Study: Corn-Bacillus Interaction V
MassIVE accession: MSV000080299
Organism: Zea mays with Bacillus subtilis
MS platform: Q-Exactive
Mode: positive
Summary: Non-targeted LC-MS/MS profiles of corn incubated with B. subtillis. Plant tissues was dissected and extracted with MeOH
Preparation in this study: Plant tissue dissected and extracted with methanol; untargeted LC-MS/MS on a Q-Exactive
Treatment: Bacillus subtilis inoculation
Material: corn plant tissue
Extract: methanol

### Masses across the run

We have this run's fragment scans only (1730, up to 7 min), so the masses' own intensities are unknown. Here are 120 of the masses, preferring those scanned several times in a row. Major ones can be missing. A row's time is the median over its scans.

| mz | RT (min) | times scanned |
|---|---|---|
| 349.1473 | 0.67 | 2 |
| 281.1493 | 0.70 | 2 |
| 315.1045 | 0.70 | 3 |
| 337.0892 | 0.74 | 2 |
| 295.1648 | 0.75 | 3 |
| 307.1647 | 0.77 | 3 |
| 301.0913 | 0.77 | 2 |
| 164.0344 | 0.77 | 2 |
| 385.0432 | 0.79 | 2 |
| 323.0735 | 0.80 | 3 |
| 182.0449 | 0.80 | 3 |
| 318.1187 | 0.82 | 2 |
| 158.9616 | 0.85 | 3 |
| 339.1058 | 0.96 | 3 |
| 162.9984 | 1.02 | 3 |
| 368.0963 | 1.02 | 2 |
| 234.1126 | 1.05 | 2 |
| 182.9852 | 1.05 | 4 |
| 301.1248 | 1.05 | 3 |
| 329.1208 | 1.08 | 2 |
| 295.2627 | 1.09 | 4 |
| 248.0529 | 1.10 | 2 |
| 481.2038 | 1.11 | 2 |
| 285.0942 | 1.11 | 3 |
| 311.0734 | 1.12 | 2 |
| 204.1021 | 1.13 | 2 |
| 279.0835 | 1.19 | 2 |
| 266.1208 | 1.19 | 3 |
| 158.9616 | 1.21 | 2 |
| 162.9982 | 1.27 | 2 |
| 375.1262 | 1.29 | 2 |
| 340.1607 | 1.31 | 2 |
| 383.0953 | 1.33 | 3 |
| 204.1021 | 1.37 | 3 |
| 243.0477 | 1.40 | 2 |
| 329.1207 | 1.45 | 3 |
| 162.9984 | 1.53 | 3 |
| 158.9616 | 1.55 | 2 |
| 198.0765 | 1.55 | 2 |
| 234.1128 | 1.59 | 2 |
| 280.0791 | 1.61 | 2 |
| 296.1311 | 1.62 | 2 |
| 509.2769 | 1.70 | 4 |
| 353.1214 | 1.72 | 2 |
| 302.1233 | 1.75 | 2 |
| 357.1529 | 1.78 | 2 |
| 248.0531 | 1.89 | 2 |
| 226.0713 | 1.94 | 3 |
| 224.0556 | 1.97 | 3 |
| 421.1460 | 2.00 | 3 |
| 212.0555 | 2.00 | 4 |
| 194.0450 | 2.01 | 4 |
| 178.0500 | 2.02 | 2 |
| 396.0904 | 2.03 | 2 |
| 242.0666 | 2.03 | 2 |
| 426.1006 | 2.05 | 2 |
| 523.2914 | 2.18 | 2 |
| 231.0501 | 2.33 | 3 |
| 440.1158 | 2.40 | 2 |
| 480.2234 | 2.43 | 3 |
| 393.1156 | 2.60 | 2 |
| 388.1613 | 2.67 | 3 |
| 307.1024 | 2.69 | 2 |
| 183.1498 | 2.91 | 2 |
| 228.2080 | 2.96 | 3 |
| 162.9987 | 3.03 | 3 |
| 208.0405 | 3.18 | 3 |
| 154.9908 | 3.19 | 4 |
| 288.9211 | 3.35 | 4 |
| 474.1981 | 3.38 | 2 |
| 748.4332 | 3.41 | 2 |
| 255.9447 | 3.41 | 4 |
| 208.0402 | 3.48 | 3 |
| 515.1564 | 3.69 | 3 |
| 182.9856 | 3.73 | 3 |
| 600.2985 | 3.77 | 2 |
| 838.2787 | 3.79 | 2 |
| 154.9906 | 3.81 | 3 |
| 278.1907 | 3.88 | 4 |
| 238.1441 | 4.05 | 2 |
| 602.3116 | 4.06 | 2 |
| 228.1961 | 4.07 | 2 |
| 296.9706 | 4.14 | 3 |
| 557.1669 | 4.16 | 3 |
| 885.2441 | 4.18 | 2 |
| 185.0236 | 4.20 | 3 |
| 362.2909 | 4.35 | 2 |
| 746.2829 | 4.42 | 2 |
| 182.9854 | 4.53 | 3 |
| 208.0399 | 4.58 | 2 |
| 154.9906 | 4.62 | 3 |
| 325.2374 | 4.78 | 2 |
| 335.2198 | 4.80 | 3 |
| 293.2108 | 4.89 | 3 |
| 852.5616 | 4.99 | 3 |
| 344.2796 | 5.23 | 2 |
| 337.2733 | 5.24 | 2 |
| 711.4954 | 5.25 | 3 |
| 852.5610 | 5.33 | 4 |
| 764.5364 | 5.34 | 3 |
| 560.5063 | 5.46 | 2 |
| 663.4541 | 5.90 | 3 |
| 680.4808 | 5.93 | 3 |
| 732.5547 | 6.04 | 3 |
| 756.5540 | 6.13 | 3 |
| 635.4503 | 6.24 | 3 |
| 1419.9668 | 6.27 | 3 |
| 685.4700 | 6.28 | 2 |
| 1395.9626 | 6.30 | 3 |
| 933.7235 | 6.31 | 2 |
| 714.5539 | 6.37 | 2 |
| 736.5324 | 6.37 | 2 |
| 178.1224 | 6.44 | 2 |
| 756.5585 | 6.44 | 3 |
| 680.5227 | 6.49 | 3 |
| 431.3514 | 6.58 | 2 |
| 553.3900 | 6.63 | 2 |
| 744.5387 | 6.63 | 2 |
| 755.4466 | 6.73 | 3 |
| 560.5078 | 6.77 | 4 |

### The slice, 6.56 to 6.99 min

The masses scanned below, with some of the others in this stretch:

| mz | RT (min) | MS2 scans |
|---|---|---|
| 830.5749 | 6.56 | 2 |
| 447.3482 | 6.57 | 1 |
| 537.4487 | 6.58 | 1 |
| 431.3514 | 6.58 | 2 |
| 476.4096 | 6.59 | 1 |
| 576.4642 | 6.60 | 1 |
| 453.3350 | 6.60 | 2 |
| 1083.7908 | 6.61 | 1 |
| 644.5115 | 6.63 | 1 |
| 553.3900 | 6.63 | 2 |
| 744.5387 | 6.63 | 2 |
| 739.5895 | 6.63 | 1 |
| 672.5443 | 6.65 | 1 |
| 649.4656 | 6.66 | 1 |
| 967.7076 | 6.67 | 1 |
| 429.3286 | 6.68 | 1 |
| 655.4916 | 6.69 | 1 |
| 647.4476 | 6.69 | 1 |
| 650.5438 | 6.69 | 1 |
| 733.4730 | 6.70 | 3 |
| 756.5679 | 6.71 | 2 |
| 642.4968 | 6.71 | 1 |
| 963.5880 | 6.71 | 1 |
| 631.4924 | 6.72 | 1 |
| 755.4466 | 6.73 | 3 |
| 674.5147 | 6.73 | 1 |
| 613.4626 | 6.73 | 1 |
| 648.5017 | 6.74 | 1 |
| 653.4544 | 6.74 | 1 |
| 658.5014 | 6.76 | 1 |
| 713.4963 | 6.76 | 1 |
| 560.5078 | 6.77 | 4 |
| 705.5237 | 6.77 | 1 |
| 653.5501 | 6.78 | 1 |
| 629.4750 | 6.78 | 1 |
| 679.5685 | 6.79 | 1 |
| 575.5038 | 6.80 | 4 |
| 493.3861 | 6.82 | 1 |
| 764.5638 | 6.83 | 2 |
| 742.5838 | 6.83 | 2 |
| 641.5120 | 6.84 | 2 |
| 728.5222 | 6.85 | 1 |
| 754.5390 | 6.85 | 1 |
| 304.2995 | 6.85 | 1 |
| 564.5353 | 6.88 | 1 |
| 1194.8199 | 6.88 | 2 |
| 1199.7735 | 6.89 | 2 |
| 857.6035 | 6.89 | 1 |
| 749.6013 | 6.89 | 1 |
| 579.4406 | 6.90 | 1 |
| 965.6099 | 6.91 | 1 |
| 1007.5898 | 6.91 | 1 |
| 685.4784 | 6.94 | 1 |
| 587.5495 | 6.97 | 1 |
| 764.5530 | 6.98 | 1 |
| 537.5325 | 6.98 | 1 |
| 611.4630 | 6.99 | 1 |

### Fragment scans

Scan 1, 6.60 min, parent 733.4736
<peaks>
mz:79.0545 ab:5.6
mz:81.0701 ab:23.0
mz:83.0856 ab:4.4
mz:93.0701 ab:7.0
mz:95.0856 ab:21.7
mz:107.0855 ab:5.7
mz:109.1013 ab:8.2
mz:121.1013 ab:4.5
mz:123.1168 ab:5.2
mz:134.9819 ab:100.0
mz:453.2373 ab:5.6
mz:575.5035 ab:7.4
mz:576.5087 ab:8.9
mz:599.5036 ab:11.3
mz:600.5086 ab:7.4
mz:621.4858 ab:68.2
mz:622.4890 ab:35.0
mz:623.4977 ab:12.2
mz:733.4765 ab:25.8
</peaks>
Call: By mass alone: 123.1168 C9H15+, 109.1013 C8H13+, 107.0855 C8H11+, 95.0856 C7H11+, 93.0701 C7H9+, 81.0701 C6H9+, 79.0545 C6H7+. No confident formula. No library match.

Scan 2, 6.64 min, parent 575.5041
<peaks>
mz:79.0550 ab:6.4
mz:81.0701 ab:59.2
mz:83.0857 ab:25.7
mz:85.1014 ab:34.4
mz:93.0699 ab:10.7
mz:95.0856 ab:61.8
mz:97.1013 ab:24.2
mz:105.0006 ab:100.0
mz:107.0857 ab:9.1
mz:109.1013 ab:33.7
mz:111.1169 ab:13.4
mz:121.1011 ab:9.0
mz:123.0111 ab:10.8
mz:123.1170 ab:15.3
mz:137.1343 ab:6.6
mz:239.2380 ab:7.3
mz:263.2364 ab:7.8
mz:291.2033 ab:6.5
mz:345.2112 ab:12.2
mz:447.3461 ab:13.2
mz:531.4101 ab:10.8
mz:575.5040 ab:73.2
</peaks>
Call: By mass alone: 123.1170 C9H15+, 121.1011 C9H13+, 111.1169 C8H15+, 109.1013 C8H13+, 107.0857 C8H11+, 97.1013 C7H13+, 95.0856 C7H11+, 93.0699 C7H9+, 85.1014 C6H13+, 83.0857 C6H11+, 81.0701 C6H9+, 79.0550 C6H7+. No confident formula. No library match.

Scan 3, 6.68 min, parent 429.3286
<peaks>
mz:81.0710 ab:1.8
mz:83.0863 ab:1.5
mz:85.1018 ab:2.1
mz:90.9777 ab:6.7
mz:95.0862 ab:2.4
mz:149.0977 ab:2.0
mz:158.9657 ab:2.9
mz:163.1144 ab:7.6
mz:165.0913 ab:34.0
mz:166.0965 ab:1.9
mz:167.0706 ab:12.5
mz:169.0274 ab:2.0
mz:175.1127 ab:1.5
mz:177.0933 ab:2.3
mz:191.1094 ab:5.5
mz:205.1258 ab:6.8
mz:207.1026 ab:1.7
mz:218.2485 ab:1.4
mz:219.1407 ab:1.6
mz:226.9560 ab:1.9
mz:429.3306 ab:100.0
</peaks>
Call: By mass alone: 95.0862 C7H11+, 85.1018 C6H13+. No confident formula. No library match.

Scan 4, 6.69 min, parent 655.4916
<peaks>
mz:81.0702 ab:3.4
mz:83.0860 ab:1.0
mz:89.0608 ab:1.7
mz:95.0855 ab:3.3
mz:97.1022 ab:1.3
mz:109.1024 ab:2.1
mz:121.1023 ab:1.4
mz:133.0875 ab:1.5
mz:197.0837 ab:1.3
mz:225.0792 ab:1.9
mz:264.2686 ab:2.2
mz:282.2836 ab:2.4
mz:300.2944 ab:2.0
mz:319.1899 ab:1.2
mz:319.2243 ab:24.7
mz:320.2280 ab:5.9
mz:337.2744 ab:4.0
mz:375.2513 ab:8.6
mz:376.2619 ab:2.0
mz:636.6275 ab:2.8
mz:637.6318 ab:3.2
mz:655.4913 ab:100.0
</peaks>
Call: Ion C39H68NaO6+, likely [M+Na]+ of C39H68O6; structure open. This scan alone may not settle the call.
Assigned peaks:
- 655.4913 = precursor
- 375.2513 = C21H36NaO4+
- 337.2744 = C21H37O3+
- 319.2243 = C18H32NaO3+
- 97.1022 = C7H13+
- 95.0855 = C7H11+
- 83.0860 = C6H11+
- 81.0702 = C6H9+

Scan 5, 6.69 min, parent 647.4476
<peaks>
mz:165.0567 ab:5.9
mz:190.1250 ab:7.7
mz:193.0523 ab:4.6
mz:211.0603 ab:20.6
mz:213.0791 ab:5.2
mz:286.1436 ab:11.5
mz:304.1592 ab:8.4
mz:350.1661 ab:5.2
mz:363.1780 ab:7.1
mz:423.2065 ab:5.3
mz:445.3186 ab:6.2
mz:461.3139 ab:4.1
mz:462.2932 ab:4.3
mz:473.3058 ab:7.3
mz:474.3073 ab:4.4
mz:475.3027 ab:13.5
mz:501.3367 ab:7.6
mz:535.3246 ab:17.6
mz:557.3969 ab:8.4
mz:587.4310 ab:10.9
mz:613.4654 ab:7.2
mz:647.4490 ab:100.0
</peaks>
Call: Ion C36H64NaO8+, likely [M+Na]+ of C36H64O8; structure open. This scan alone may not settle the call.
Assigned peaks:
- 647.4490 = precursor
- 535.3246 = C28H48NaO8+
- 475.3027 = C26H44NaO6+
- 462.2932 = C25H43NaO6+•
- 445.3186 = C24H45O7+
- 363.1780 = C18H28NaO6+
- 211.0603 = C10H11O5+

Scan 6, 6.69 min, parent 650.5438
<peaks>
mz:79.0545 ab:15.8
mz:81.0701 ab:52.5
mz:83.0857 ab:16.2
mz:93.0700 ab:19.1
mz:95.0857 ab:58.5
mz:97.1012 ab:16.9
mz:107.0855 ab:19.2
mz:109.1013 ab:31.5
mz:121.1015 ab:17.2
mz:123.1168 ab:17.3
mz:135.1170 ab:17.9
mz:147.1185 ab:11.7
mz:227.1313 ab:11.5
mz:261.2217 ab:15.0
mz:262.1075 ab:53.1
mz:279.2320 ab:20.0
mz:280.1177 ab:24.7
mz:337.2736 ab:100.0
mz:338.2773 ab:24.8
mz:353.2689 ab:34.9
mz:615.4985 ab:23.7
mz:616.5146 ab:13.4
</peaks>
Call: By mass alone: 135.1170 C10H15+, 123.1168 C9H15+, 121.1015 C9H13+, 109.1013 C8H13+, 107.0855 C8H11+, 97.1012 C7H13+, 95.0857 C7H11+, 93.0700 C7H9+, 83.0857 C6H11+, 81.0701 C6H9+, 79.0545 C6H7+. No confident formula. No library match.

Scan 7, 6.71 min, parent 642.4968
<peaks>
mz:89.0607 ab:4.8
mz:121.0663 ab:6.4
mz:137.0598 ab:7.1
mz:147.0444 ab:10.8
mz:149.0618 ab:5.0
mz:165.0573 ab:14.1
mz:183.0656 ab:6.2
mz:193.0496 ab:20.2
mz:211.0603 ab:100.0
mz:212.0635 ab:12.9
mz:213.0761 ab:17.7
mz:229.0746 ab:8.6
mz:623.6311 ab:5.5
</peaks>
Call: [M+NH4]+ of C36H64O8; a weak lead is 4,6-bis(tridecoxycarbonyl)cyclohexane-1,3-dicarboxylic acid, CCCCCCCCCCCCCOC(=O)C1CC(C(=O)OCCCCCCCCCCCCC)C(C(=O)O)CC1C(=O)O or something close to it. Class: Carboxylic acids and derivatives.
Assigned peaks:
- 213.0761 = C10H13O5+
- 211.0603 = C10H11O5+
- 193.0496 = C10H9O4+
- 183.0656 = C9H11O4+
- 165.0573 = C12H7N+•
- 147.0444 = C9H7O2+
- 137.0598 = C8H9O2+

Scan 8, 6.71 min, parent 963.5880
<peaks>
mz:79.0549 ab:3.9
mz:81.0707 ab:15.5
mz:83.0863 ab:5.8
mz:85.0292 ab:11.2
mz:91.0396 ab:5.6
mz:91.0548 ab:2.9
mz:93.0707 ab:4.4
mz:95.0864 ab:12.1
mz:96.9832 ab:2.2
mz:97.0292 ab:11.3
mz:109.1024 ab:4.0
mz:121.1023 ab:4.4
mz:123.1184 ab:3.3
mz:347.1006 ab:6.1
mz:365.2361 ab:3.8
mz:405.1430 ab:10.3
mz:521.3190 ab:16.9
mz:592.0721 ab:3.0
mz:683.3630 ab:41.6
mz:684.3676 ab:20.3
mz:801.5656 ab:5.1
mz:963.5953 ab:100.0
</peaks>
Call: By mass alone: 97.0292 C5H5O2+, 95.0864 C7H11+, 93.0707 C7H9+, 91.0548 C7H7+, 91.0396 C3H7O3+, 85.0292 C4H5O2+, 83.0863 C6H11+, 81.0707 C6H9+, 79.0549 C6H7+. No confident formula. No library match.

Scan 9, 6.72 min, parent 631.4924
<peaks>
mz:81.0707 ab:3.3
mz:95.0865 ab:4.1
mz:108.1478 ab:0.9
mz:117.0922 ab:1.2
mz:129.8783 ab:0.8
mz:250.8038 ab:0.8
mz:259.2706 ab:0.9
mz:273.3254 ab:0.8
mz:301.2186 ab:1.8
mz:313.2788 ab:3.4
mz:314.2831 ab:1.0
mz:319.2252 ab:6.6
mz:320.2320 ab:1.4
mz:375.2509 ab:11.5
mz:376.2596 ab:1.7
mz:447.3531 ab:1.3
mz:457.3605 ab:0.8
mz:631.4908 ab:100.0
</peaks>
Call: Ion formula probably C37H68NaO6+.
Assigned peaks:
- 631.4908 = precursor
- 375.2509 = C21H36NaO4+
- 319.2252 = C18H32NaO3+
- 95.0865 = C7H11+
- 81.0707 = C6H9+

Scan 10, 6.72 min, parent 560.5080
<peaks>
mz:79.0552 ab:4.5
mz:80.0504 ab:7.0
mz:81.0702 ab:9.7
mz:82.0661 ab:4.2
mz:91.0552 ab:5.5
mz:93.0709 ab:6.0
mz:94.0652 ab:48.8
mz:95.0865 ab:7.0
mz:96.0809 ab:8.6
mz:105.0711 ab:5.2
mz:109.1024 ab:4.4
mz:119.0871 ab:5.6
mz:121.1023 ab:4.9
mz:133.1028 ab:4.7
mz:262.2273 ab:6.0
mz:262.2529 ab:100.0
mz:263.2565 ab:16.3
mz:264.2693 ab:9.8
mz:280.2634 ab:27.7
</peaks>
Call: By mass alone: 96.0809 C6H10N+, 94.0652 C6H8N+, 81.0702 C6H9+. No confident formula. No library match.

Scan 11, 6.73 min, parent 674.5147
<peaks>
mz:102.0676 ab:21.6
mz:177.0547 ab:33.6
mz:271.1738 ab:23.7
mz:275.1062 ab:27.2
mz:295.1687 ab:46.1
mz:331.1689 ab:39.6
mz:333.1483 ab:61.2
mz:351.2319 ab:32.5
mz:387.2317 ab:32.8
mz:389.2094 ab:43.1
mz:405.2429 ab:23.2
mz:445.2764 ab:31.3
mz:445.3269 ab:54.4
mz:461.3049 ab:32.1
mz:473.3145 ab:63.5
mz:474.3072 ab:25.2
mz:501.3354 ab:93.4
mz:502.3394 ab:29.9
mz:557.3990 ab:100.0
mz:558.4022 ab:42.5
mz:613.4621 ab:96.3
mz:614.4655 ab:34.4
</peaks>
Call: No confident formula. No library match.

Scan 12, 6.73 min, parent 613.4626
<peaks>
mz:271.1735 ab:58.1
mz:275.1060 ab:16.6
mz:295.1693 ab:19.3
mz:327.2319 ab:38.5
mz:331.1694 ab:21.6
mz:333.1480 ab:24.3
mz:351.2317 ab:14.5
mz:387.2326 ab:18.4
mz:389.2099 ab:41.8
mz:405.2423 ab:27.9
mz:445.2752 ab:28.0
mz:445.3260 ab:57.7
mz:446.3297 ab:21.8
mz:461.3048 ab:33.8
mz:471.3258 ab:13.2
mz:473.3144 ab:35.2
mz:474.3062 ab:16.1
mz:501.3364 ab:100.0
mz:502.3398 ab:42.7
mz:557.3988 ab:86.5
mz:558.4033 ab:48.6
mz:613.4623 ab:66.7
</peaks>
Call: Neutral losses: C4H8 to 557.3988. No confident formula. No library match.

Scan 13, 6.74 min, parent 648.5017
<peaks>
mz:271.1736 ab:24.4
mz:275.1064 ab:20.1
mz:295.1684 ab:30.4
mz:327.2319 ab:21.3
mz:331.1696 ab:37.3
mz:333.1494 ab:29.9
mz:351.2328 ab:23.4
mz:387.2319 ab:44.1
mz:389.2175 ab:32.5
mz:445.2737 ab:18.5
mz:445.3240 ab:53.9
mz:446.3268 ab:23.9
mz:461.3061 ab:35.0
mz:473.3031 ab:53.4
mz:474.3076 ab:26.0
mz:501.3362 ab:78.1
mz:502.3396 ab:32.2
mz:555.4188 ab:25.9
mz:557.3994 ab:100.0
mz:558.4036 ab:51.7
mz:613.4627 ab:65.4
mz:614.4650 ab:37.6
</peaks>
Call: Neutral losses: H2O + NH3 to 613.4627. No confident formula. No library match.

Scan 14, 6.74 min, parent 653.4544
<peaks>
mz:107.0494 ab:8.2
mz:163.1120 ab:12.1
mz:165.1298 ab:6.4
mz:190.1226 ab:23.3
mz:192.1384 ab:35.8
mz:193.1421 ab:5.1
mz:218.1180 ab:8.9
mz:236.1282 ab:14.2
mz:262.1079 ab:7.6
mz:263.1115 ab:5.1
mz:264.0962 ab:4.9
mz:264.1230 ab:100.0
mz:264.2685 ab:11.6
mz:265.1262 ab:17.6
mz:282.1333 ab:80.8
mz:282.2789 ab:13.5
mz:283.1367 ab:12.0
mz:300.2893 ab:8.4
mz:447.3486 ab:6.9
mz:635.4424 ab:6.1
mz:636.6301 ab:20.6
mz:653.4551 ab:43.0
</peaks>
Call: Ion formula probably C39H66KO5+. This ion alone may not settle the call. Some main peaks are unassigned, so the spectrum may be mixed.

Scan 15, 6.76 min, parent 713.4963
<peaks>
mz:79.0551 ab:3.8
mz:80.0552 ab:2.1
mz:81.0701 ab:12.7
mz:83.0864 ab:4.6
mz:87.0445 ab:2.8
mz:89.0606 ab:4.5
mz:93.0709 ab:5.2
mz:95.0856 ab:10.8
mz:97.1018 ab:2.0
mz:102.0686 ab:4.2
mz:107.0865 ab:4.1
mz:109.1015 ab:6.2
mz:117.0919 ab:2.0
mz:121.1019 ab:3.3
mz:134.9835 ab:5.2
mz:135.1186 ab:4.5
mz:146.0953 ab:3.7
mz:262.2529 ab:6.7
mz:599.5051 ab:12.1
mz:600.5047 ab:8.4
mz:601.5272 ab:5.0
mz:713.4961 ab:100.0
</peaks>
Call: Ion formula probably C39H71NO8P+. The selected precursor is its M+1 isotope peak.

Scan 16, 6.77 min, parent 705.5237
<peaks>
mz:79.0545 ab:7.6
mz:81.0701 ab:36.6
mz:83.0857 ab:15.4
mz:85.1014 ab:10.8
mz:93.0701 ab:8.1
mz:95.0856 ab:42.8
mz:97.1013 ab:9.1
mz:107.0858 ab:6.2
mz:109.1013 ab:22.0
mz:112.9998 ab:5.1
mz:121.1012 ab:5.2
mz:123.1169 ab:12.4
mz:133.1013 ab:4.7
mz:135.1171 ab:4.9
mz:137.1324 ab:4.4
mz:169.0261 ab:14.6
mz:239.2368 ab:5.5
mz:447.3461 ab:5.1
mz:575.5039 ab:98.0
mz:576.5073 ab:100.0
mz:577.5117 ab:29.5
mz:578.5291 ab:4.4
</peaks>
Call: The ion is C38H75NO8P+. The selected precursor is its M+1 isotope peak.

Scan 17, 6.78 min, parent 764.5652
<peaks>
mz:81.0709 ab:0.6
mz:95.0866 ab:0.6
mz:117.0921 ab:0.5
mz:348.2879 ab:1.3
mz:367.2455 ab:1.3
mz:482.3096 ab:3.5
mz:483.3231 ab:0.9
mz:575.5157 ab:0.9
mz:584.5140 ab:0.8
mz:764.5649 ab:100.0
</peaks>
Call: Tentatively the lipid HexCer 36:2;O3 (C42H79NO9, [M+Na]+).
Assigned peaks:
- 764.5649 = precursor
- 367.2455 = C19H36NaO5+
- 348.2879 = C20H39NNaO2+
- 117.0921 = C6H13O2+
- 81.0709 = C6H9+

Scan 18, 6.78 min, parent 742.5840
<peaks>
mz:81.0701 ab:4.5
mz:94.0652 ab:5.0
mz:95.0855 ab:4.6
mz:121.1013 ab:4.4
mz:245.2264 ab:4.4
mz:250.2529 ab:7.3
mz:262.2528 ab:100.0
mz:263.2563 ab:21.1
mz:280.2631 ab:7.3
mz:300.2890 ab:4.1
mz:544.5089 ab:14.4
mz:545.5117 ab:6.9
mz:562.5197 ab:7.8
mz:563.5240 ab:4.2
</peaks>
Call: Comes out with scan 17, and together they fit one molecule, C42H79NO9, as [M+Na]+ there and [M+H]+ here. Lipid HexCer 36:2;O3 (C42H79NO9, [M+H]+); chains and positions are not fixed.
Assigned peaks:
- 562.5197 = C36H68NO3+
- 544.5089 = C36H66NO2+
- 300.2890 = C18H38NO2+
- 280.2631 = C18H34NO+
- 262.2528 = C18H32N+
- 250.2529 = C17H32N+
- 245.2264 = C18H29+
- 121.1013 = C9H13+
- 95.0855 = C7H11+
- 94.0652 = C6H8N+
- 81.0701 = C6H9+

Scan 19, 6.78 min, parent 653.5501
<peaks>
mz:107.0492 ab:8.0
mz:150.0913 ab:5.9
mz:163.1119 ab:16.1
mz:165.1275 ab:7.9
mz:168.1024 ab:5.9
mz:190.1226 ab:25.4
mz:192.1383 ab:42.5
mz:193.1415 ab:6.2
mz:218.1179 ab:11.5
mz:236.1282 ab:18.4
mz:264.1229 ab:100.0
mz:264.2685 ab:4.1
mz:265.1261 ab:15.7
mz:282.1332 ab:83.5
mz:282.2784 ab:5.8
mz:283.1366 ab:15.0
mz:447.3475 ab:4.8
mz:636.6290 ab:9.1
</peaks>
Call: By mass alone: 165.1275 C11H17O+, 163.1119 C11H15O+. No confident formula. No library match.

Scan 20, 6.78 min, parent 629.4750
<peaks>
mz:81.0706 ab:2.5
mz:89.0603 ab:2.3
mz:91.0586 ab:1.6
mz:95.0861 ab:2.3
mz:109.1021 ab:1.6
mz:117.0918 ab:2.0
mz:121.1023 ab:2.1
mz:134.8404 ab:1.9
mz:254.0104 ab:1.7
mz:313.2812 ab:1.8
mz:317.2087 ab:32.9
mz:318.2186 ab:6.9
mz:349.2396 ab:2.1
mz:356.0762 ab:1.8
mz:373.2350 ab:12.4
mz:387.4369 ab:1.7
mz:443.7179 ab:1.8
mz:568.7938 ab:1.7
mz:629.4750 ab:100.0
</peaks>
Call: Ion formula probably C37H66NaO6+.
Assigned peaks:
- 629.4750 = precursor
- 373.2350 = C21H34NaO4+
- 318.2186 = C20H30O3+•
- 317.2087 = C18H30NaO3+
- 117.0918 = C6H13O2+
- 109.1021 = C8H13+
- 95.0861 = C7H11+
- 81.0706 = C6H9+

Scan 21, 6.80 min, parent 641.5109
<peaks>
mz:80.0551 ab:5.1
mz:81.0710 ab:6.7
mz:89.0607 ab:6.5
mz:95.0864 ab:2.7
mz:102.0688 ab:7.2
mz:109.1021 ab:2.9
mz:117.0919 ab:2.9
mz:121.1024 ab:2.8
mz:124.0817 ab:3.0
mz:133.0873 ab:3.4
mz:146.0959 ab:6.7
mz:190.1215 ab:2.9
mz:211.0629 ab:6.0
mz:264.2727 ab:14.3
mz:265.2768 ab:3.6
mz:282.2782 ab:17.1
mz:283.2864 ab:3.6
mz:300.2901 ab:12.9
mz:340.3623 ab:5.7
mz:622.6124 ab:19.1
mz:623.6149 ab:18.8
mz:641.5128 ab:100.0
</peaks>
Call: The ion is C39H70NaO5+. This scan alone may not settle the call.

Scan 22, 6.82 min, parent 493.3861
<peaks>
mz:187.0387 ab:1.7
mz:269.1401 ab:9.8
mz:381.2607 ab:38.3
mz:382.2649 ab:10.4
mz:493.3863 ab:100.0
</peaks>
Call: Ion formula probably C28H54NaO5+. This scan alone may not settle the call.
Assigned peaks:
- 493.3863 = precursor
- 381.2607 = C20H38NaO5+
Ranked candidates for C28H54O5 [M+Na]+:
- hexadecyl 2-(2-octan-4-yloxy-2-oxoethoxy)acetate, CCCCCCCCCCCCCCCCOC(=O)COCC(=O)OC(CCC)CCCC 0.10
- not listed 0.90

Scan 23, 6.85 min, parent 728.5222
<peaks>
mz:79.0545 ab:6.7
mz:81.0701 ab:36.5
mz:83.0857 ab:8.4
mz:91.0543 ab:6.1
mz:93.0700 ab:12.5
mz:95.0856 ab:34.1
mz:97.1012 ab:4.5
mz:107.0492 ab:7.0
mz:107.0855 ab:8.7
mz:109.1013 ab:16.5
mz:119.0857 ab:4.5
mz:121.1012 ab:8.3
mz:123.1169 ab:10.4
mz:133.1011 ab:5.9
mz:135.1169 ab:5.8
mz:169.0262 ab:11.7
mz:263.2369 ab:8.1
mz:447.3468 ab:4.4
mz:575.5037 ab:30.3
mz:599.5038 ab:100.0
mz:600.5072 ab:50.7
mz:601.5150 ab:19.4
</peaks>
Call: [M+NH4]+ of C40H71O8P; probably CCCCCC=CCC=CCCCCCCCC(=O)OCC(COP(=O)(O)OC)OC(=O)CCCCCCCC=CCC=CCCCCC or a near isomer.
Assigned peaks:
- 599.5038 = C39H67O4+
- 575.5037 = C37H67O4+
- 447.3468 = C28H47O4+
- 263.2369 = C18H31O+
- 169.0262 = C4H10O5P+
- 135.1169 = C10H15+
- 133.1011 = C10H13+
- 123.1169 = C9H15+
- 121.1012 = C9H13+
- 119.0857 = C9H11+
- 109.1013 = C8H13+
- 107.0855 = C8H11+
- 107.0492 = C7H7O+
- 97.1012 = C7H13+
- 95.0856 = C7H11+
- 93.0700 = C7H9+
- 91.0543 = C7H7+
- 83.0857 = C6H11+
- 81.0701 = C6H9+
- 79.0545 = C6H7+

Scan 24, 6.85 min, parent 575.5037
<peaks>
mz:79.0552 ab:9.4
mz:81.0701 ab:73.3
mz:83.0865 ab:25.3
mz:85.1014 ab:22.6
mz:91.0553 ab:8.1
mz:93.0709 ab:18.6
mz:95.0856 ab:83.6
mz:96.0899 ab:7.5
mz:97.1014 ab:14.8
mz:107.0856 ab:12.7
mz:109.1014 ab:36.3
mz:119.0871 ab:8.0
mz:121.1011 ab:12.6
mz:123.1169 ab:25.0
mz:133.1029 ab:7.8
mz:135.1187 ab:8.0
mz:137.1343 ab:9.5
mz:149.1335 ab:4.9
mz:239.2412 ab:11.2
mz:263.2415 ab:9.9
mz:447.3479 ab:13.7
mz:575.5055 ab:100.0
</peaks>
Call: Ion formula probably C37H67O4+. The call may need more than this one scan.
Assigned peaks:
- 575.5055 = precursor
- 447.3479 = C28H47O4+
- 149.1335 = C11H17+
- 123.1169 = C9H15+
- 121.1011 = C9H13+
- 109.1014 = C8H13+
- 107.0856 = C8H11+
- 97.1014 = C7H13+
- 95.0856 = C7H11+
- 93.0709 = C7H9+
- 91.0553 = C7H7+
- 85.1014 = C6H13+
- 83.0865 = C6H11+
- 81.0701 = C6H9+
- 79.0552 = C6H7+

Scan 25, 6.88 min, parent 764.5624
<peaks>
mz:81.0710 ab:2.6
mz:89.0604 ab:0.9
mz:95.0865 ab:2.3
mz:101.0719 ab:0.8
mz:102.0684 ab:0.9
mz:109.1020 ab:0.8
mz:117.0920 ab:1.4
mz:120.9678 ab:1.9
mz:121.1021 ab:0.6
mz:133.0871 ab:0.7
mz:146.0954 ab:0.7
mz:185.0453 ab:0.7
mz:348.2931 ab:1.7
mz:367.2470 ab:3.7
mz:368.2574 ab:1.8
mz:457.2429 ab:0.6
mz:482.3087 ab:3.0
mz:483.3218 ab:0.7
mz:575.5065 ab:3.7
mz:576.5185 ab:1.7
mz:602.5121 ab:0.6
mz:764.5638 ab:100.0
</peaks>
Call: Elutes with scan 18, and together they fit one molecule, C42H79NO9, as [M+H]+ there and [M+Na]+ here. The ion is then C42H79NNaO9+.
Assigned peaks:
- 764.5638 = precursor
- 602.5121 = C36H69NNaO4+
- 576.5185 = C33H70NO6+
- 483.3218 = C26H45NO7+•
- 482.3087 = C24H45NNaO7+
- 185.0453 = C8H9O5+
- 121.1021 = C9H13+
- 117.0920 = C6H13O2+
- 109.1020 = C8H13+
- 95.0865 = C7H11+

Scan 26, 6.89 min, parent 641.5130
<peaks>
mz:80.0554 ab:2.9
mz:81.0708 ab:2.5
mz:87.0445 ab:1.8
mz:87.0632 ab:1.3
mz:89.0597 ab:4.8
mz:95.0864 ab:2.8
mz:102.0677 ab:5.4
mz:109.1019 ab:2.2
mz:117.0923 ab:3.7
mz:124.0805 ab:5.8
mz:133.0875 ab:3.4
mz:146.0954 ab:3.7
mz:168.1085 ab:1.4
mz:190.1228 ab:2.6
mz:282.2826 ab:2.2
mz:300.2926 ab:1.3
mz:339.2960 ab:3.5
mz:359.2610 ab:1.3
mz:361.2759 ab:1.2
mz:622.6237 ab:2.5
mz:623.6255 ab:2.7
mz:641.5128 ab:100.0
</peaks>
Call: Ion formula probably C39H70NaO5+. This scan alone may not settle the call.

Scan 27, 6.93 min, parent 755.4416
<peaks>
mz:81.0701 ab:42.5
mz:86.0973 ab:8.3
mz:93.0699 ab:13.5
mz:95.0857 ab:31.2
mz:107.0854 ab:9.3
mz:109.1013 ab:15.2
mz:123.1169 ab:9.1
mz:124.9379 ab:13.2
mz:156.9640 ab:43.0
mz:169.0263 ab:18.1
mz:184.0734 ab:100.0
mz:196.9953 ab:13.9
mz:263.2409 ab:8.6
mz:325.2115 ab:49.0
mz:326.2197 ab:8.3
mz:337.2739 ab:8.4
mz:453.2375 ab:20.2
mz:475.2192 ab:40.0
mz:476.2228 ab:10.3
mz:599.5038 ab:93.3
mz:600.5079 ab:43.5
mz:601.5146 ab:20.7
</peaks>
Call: By mass alone: 123.1169 C9H15+, 109.1013 C8H13+, 107.0854 C8H11+, 95.0857 C7H11+, 93.0699 C7H9+, 86.0973 C5H12N+, 81.0701 C6H9+. No confident formula. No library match.

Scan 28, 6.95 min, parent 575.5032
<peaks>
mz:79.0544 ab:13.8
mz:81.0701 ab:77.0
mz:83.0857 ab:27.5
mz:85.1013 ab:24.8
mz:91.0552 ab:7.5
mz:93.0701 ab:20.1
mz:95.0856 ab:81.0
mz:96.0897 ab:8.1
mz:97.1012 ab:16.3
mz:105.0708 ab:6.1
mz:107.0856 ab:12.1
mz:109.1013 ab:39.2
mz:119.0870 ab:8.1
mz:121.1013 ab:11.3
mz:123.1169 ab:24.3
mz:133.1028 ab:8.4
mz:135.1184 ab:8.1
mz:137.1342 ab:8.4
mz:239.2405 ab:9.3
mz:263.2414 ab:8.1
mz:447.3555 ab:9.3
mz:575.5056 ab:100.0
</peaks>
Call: Ion formula probably C37H67O4+.
Assigned peaks:
- 575.5056 = precursor
- 123.1169 = C9H15+
- 121.1013 = C9H13+
- 109.1013 = C8H13+
- 107.0856 = C8H11+
- 105.0708 = C8H9+
- 97.1012 = C7H13+
- 95.0856 = C7H11+
- 93.0701 = C7H9+
- 91.0552 = C7H7+
- 85.1013 = C6H13+
- 83.0857 = C6H11+
- 81.0701 = C6H9+
- 79.0544 = C6H7+

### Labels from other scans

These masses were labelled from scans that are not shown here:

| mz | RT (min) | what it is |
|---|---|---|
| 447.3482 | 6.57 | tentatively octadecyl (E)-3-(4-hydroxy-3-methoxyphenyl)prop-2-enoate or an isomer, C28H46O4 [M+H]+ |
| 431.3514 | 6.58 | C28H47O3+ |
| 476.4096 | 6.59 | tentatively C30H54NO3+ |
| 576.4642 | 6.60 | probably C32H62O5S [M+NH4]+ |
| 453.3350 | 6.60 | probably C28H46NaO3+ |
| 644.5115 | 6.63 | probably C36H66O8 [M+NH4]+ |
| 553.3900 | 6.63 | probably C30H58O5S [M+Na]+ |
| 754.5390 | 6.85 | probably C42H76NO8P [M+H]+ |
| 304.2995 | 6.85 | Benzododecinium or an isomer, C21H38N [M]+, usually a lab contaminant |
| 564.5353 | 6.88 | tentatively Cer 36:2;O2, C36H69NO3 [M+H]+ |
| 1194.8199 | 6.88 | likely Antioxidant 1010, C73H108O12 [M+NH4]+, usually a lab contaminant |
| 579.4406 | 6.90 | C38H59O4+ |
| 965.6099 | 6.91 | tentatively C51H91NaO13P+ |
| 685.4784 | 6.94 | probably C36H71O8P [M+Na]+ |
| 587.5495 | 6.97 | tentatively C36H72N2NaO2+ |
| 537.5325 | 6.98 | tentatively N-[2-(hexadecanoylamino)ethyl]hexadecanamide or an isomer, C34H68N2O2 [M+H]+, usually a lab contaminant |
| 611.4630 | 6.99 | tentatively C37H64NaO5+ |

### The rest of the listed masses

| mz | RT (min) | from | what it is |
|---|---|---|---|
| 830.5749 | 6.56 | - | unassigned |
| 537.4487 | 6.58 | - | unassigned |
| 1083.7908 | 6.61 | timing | probably [2M+Na]+ of the molecule that gives 553.3900 (C30H58O5S) |
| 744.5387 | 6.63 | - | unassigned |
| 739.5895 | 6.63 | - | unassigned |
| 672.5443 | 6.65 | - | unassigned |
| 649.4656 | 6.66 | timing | probably [M+Na]+ of the molecule that gives 644.5115 (C36H66O8) |
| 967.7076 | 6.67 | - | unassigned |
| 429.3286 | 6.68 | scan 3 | unassigned |
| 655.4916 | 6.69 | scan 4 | probably C39H68O6 [M+Na]+ |
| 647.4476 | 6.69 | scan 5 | probably C36H64O8 [M+Na]+ |
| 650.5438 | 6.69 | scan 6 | unassigned |
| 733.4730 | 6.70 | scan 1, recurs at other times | unassigned (perhaps background, or a peak's tail) |
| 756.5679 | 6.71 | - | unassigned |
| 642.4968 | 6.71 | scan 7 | tentatively 4,6-bis(tridecoxycarbonyl)cyclohexane-1,3-dicarboxylic acid or an isomer, C36H64O8 [M+NH4]+, usually a lab contaminant |
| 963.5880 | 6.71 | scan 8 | unassigned |
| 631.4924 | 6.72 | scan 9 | tentatively C37H68NaO6+ |
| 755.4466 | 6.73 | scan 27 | unassigned |
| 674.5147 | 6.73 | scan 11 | unassigned |
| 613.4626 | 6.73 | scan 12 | unassigned |
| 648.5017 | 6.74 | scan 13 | unassigned |
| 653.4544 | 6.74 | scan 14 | tentatively C39H66KO5+ (the spectrum may be mixed) |
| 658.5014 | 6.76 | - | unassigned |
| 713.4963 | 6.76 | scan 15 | perhaps an isotope peak of C39H71NO8P+ |
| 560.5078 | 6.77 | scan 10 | unassigned |
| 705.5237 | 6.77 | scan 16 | perhaps an isotope peak of C38H75NO8P+ |
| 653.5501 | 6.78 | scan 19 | unassigned |
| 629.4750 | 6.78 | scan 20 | tentatively C37H66NaO6+ |
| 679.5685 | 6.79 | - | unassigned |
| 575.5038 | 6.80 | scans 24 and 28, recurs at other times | tentatively C37H67O4+ (perhaps background, or a peak's tail) |
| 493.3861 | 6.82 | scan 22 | tentatively C28H54NaO5+ |
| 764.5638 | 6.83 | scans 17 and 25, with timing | probably [M+Na]+ of the molecule that gives 742.5838 (HexCer 36:2;O3) |
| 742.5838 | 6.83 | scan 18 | HexCer 36:2;O3, C42H79NO9 [M+H]+ |
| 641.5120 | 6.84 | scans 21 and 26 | probably C39H70NaO5+ |
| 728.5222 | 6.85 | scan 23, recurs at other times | likely CCCCCC=CCC=CCCCCCCCC(=O)OCC(COP(=O)(O)OC)OC(=O)CCCCCCCC=CCC=CCCCCC or an isomer, C40H71O8P [M+NH4]+ (perhaps background, or a peak's tail) |
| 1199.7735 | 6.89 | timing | probably [M+Na]+ of the molecule that gives 1194.8199 (likely Antioxidant 1010), usually a lab contaminant |
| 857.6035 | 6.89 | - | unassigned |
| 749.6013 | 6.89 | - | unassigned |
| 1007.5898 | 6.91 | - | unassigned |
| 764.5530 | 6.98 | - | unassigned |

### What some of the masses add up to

- At 6.63 min, 2 masses probably come from one molecule, C36H66O8: 644.5115 [M+NH4]+ and 649.4656 [M+Na]+.
- At 6.63 min, 2 masses probably come from one molecule, C30H58O5S: 553.3900 [M+Na]+ and 1083.7908 [2M+Na]+.
- At 6.83 min, 2 masses probably come from one molecule, HexCer 36:2;O3 (C42H79NO9): 742.5838 [M+H]+ and 764.5638 [M+Na]+.
- At 6.88 min, 2 masses probably come from one molecule, likely Antioxidant 1010 (C73H108O12), usually a lab contaminant: 1194.8199 [M+NH4]+ and 1199.7735 [M+Na]+.